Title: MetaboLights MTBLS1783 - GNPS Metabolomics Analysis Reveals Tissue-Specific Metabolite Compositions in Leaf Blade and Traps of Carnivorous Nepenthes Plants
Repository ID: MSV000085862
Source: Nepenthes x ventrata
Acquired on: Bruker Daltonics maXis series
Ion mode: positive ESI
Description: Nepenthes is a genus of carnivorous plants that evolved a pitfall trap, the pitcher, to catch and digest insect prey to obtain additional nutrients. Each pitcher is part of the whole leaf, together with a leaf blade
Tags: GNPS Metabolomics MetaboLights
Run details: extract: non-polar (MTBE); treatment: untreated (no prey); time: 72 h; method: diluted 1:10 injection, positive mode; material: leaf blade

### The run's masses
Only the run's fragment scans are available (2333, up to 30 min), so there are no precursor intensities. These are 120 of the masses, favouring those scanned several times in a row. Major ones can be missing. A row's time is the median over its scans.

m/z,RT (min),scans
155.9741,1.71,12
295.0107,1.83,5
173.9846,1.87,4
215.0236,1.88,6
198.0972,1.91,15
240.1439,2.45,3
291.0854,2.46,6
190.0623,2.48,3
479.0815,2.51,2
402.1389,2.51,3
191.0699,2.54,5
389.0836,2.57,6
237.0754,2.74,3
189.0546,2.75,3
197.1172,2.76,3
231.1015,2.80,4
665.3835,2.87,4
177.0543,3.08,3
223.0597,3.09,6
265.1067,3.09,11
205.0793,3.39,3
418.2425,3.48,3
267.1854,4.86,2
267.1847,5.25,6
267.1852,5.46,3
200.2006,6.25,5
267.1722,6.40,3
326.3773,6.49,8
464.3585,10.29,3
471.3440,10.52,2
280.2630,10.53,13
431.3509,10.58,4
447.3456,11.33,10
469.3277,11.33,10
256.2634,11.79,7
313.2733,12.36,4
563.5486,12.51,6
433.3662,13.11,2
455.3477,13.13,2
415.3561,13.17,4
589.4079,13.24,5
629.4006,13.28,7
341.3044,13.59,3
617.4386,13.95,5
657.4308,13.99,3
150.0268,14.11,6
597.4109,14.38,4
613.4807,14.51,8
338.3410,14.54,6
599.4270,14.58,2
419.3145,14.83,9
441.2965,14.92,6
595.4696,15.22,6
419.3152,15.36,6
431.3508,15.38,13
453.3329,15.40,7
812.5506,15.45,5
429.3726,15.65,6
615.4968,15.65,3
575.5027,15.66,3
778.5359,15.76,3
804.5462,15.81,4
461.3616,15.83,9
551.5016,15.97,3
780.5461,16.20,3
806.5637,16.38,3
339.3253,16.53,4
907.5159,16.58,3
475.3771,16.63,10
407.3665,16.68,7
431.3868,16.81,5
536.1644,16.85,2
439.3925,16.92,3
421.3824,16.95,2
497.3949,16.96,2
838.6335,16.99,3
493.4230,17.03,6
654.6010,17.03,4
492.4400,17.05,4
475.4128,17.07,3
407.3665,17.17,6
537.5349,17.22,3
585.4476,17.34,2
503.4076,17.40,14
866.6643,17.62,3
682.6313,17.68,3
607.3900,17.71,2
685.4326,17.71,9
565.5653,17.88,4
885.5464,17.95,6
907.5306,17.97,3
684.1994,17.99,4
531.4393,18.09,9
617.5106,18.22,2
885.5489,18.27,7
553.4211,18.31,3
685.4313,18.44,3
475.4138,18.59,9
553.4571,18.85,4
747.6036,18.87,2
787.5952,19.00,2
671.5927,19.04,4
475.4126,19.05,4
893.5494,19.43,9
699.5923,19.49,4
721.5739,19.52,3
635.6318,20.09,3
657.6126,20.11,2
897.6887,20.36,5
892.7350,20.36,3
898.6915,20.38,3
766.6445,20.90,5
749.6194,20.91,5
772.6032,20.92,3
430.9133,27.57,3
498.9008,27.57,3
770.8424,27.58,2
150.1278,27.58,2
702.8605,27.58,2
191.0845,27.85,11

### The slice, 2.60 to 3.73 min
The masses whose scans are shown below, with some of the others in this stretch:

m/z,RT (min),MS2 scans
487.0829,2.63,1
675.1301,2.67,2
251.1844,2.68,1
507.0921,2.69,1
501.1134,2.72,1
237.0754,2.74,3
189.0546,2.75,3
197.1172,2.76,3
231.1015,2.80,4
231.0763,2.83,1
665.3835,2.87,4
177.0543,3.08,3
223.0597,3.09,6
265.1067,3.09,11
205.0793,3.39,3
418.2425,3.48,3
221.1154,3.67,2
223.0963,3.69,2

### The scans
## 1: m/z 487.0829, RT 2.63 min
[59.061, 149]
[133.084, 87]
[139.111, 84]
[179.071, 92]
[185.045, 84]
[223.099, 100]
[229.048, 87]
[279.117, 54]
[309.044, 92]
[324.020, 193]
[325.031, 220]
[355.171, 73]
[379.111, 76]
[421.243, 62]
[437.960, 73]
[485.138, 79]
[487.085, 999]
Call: Mass differences fit C6H10O5 to 325.031. Assigned ions: 325.031 C15H10NaO7+, 179.071 C10H11O3+. [M+Na]+ of C21H20O12; a weak lead is Hyperoside, O=c1c(OC2OC(CO)C(O)C(O)C2O)c(-c2ccc(O)c(O)c2)oc2cc(O)cc(O)c12 or something close to it.

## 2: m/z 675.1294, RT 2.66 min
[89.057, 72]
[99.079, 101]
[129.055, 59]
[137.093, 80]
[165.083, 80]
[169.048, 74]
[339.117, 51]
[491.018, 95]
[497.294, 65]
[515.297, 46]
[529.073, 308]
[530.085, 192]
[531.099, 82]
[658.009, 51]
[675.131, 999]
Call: Mass differences fit C6H10O4 to 529.073. By mass alone: 129.055 C6H9O3+. No confident formula. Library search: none.

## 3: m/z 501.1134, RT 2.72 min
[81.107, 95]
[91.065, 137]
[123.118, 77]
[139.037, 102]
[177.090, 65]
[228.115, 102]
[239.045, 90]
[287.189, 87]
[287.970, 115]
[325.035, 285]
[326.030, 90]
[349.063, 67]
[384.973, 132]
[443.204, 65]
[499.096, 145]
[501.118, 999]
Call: Tentative composition C22H17ClF3N8O+.
Ranked candidates for C22H16ClF3N8O [M+H]+: CC(Nc1nc(N)nc(N)c1C#N)c1nc2cccc(Cl)c2c(=O)n1-c1cccc(C(F)(F)F)c1, p=0.16 | not listed, p=0.84

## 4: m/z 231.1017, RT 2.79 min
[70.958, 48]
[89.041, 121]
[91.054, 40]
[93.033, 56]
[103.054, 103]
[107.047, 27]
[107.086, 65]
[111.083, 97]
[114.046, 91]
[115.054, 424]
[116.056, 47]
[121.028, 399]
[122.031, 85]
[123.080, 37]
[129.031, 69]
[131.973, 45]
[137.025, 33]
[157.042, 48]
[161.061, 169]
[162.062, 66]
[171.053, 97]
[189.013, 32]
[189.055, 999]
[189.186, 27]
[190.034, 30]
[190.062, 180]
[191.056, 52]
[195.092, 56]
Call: Mass differences fit C3H6 to 189.055. Peaks explained: 189.055 C11H9O3+, 121.028 C7H5O2+, 115.054 C9H7+, 103.054 C8H7+. C14H15O3+; most likely C14H14O3 as [M+H]+. No structure assigned.
Ranked candidates for C14H14O3 [M+H]+: 2-methyl-5-propan-2-yloxynaphthalene-1,4-dione, CC1=CC(=O)c2c(OC(C)C)cccc2C1=O, p=0.35 | not listed, p=0.65

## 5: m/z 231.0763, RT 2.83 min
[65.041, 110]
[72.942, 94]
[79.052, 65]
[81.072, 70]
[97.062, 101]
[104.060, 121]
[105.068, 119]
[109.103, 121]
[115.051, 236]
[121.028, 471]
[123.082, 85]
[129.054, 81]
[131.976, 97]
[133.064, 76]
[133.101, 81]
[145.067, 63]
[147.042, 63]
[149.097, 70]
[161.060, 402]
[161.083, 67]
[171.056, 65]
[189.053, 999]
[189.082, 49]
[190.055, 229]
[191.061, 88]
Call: The ion is C7H16N2NaO3S+. Another ion of the same compound would help confirm this. Much of the strong signal is not assigned to this ion.

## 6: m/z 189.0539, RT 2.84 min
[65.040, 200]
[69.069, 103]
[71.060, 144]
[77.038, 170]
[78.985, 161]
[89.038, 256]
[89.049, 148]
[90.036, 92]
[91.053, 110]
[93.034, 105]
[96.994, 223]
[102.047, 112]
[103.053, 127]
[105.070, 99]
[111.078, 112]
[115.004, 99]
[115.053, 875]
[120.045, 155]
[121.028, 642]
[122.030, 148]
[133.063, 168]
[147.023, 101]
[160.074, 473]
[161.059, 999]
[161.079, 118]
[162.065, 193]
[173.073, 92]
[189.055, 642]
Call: Fragment formulas: 161.059 C10H9O2+, 121.028 C7H5O2+, 115.053 C9H7+. The ion is C11H9O3+. May be an in-source fragment.

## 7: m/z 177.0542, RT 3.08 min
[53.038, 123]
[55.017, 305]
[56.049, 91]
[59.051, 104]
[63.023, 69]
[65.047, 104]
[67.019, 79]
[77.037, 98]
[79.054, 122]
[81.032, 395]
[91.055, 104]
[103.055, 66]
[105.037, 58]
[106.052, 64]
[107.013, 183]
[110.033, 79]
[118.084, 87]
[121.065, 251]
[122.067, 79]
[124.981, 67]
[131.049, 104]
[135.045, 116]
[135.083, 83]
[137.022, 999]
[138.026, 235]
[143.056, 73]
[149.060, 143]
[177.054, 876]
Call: Fragments: 137.022 C7H5O3+, 121.065 C8H9O+, 81.032 C5H5O+, 55.017 C3H3O+. The ion is C10H9O3+.

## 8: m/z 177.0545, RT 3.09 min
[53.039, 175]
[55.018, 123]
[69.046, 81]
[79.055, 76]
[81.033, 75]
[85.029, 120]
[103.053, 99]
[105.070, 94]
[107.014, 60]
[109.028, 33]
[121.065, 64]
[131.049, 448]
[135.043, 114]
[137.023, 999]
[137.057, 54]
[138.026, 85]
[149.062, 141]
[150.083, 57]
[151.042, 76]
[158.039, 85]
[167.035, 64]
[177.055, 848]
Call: Peaks explained: 137.023 C7H5O3+, 131.049 C9H7O+, 53.039 C4H5+. The ion is C10H9O3+.

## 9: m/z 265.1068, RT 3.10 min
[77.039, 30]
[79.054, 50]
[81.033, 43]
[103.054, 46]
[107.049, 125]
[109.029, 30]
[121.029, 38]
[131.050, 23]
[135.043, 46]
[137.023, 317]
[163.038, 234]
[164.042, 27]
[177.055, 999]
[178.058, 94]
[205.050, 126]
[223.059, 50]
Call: Peaks explained: 205.050 C11H9O4+, 177.055 C10H9O3+, 163.038 C9H7O3+, 137.023 C7H5O3+, 107.049 C7H7O+, 79.054 C6H7+. C14H17O5+; most likely C14H16O5 as [M+H]+. No structure assigned.

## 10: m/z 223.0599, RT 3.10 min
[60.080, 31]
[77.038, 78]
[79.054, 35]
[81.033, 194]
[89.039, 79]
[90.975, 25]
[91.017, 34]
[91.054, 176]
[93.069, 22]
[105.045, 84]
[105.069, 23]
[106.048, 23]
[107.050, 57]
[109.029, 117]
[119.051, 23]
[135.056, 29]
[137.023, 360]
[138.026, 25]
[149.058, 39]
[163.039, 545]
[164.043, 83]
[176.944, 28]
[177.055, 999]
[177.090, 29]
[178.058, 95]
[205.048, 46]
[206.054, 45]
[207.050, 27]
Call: Peaks explained: 177.055 C10H9O3+, 163.039 C9H7O3+, 137.023 C7H5O3+, 109.029 C6H5O2+, 91.054 C7H7+, 81.033 C5H5O+. C11H11O5+; most likely C11H10O5 as [M+H]+. No structure assigned.

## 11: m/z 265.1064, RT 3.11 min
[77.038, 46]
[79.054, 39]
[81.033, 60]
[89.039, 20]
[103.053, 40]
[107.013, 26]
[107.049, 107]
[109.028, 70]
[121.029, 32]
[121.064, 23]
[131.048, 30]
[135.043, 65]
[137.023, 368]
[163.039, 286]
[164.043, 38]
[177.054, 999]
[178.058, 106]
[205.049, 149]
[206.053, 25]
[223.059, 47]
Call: C14H17O5+; most likely C14H16O5 as [M+H]+. No structure assigned.

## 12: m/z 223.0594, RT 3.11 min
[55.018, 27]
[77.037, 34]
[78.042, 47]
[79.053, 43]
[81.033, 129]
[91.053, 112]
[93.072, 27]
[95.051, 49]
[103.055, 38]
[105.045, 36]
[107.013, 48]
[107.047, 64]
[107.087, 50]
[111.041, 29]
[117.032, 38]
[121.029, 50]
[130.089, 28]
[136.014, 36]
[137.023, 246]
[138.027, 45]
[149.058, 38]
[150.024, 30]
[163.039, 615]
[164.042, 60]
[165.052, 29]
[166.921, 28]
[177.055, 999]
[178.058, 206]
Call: Peaks explained: 177.055 C10H9O3+, 163.039 C9H7O3+, 137.023 C7H5O3+, 81.033 C5H5O+. C11H11O5+; most likely C11H10O5 as [M+H]+. No structure assigned.

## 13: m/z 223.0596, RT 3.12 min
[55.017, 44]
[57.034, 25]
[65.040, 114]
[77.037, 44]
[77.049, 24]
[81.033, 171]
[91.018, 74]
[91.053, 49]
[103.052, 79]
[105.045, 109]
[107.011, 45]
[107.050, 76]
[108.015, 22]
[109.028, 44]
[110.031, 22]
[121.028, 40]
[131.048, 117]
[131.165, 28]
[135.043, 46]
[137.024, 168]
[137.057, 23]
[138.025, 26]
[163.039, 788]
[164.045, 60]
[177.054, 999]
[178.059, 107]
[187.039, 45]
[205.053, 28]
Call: Fragments: 177.054 C10H9O3+, 163.039 C9H7O3+, 137.024 C7H5O3+, 81.033 C5H5O+. C11H11O5+; most likely C11H10O5 as [M+H]+. No structure assigned.

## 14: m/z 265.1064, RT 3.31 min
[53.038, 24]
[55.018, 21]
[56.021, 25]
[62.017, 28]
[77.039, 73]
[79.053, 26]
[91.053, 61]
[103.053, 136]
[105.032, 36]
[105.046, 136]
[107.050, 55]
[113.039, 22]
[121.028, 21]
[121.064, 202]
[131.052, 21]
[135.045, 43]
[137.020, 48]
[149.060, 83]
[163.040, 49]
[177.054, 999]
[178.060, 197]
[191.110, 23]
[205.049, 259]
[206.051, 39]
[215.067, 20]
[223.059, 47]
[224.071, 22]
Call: Mass differences fit C6H10O5 to 103.053. Fragment formulas: 205.049 C11H9O4+, 177.054 C10H9O3+, 121.064 C8H9O+. C14H17O5+; most likely C14H16O5 as [M+H]+. No structure assigned.

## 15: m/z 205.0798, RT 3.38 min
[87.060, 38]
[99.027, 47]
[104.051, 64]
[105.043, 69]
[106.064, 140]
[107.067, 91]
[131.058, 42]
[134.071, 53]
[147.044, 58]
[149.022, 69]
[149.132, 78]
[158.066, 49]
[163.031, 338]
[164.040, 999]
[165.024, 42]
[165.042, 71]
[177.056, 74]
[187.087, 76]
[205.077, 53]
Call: Tentative composition C11H13N2S+. This spectrum alone may not be enough to confirm it.
Ranked candidates for C11H12N2S [M+H]+: 6-methyl-2-prop-2-enylsulfanyl-1H-benzimidazole, C=CCSc1nc2ccc(C)cc2[nH]1, p=0.27 | 4-methyl-2-prop-2-enylsulfanyl-1H-benzimidazole, C=CCSc1nc2c(C)cccc2[nH]1, p=0.03 | not listed, p=0.70

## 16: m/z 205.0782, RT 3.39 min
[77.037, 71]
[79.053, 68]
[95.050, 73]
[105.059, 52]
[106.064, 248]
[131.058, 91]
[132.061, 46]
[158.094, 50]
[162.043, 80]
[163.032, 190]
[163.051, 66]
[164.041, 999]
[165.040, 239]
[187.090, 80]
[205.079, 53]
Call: Mass differences fit C3H6 to 163.032. Tentative composition C11H13N2S+. This spectrum alone may not be enough to confirm it.
Ranked candidates for C11H12N2S [M+H]+: 6-methyl-2-prop-2-enylsulfanyl-1H-benzimidazole, C=CCSc1nc2ccc(C)cc2[nH]1, p=0.27 | 4-methyl-2-prop-2-enylsulfanyl-1H-benzimidazole, C=CCSc1nc2c(C)cccc2[nH]1, p=0.03 | not listed, p=0.70

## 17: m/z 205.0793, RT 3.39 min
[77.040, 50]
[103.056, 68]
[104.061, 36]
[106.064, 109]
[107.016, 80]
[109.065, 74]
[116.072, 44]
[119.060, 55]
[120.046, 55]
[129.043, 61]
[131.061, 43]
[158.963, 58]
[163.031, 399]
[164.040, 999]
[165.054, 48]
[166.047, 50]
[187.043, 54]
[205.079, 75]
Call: C11H13N2S+; most likely C11H12N2S as [M+H]+. No structure assigned. A better scan would help confirm this.
Ranked candidates for C11H12N2S [M+H]+: 6-methyl-2-prop-2-enylsulfanyl-1H-benzimidazole, C=CCSc1nc2ccc(C)cc2[nH]1, p=0.34 | 4-methyl-2-prop-2-enylsulfanyl-1H-benzimidazole, C=CCSc1nc2c(C)cccc2[nH]1, p=0.04 | not listed, p=0.62

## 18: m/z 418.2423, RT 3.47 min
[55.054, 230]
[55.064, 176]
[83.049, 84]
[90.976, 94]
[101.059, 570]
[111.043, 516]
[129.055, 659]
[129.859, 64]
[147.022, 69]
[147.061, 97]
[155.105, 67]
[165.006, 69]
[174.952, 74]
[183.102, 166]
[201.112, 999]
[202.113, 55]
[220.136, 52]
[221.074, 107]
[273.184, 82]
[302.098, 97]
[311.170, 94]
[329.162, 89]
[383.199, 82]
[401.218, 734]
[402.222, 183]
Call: Fragment formulas: 401.218 C20H33O8+, 201.112 C10H17O4+. The ion is C20H36NO8+.

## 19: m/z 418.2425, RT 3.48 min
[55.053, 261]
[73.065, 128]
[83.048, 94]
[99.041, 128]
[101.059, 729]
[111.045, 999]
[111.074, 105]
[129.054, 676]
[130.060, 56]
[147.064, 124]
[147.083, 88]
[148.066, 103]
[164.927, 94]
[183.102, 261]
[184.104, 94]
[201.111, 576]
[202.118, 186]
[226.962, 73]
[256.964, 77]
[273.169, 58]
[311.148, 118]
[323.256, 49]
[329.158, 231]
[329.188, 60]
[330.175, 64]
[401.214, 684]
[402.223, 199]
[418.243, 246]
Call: Peaks explained: 401.214 C20H33O8+, 111.045 C6H7O2+, 101.059 C5H9O2+. The ion is C20H36NO8+.

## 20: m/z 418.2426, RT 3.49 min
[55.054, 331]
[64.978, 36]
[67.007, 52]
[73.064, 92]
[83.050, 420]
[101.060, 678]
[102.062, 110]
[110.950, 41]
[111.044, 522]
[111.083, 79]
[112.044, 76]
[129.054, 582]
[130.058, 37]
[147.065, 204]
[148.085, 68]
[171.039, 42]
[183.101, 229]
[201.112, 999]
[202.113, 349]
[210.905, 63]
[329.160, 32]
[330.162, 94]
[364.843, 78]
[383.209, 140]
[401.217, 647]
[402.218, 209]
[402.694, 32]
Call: Assigned product ions: 201.112 C10H17O4+, 101.060 C5H9O2+. The ion is C20H36NO8+.

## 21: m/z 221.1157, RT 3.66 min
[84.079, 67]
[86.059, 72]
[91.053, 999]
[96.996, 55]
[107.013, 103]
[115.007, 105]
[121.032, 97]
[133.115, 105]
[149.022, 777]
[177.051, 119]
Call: Assigned product ions: 149.022 C8H5O3+, 91.053 C7H7+. Tentative composition C13H17O3+.

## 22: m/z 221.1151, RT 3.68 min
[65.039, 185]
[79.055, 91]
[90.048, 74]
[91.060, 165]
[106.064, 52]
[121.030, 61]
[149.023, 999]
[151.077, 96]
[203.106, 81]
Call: Ranked ion formulas (unconfirmed): C13H17O3+, score 0.61. Assuming C13H17O3+: fragment formulas: 149.023 C8H5O3+, 79.055 C6H7+, 65.039 C5H5+. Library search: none.

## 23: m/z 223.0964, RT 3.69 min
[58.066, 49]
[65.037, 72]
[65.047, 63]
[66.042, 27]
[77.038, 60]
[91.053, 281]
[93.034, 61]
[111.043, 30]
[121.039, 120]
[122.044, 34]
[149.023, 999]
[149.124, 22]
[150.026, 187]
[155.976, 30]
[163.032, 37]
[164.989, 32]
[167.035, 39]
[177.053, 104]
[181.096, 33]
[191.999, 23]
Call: Mass differences fit C5H8O4 to 91.053. C12H15O4+; most likely C12H14O4 as [M+H]+. No structure assigned. A better scan would help confirm this.
Ranked candidates for C12H14O4 [M+H]+: Diethyl phthalate, CCOC(=O)c1ccccc1C(=O)OCC, p=0.35 | Monobutyl phthalate, CCCCOC(=O)c1ccccc1C(=O)O, p=0.10 | not listed, p=0.55

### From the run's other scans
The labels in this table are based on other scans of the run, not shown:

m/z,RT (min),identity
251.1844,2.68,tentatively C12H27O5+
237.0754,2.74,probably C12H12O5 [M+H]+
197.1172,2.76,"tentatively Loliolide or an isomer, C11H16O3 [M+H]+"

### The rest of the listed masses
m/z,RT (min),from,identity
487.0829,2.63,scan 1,"tentatively Hyperoside or an isomer, C21H20O12 [M+Na]+"
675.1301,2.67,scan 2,no label
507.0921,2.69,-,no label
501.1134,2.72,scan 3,tentatively C22H17ClF3N8O+
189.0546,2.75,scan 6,C11H9O3+
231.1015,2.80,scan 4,probably C14H14O3 [M+H]+
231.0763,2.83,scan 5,probably C7H16N2NaO3S+ (the spectrum may be mixed)
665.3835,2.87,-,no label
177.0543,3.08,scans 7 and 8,C10H9O3+
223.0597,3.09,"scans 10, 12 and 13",probably C11H10O5 [M+H]+
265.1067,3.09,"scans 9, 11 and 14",probably C14H16O5 [M+H]+
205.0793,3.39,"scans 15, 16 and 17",probably C11H12N2S [M+H]+
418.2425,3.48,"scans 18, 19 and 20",C20H36NO8+
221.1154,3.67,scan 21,tentatively C13H17O3+
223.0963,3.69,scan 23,probably C12H14O4 [M+H]+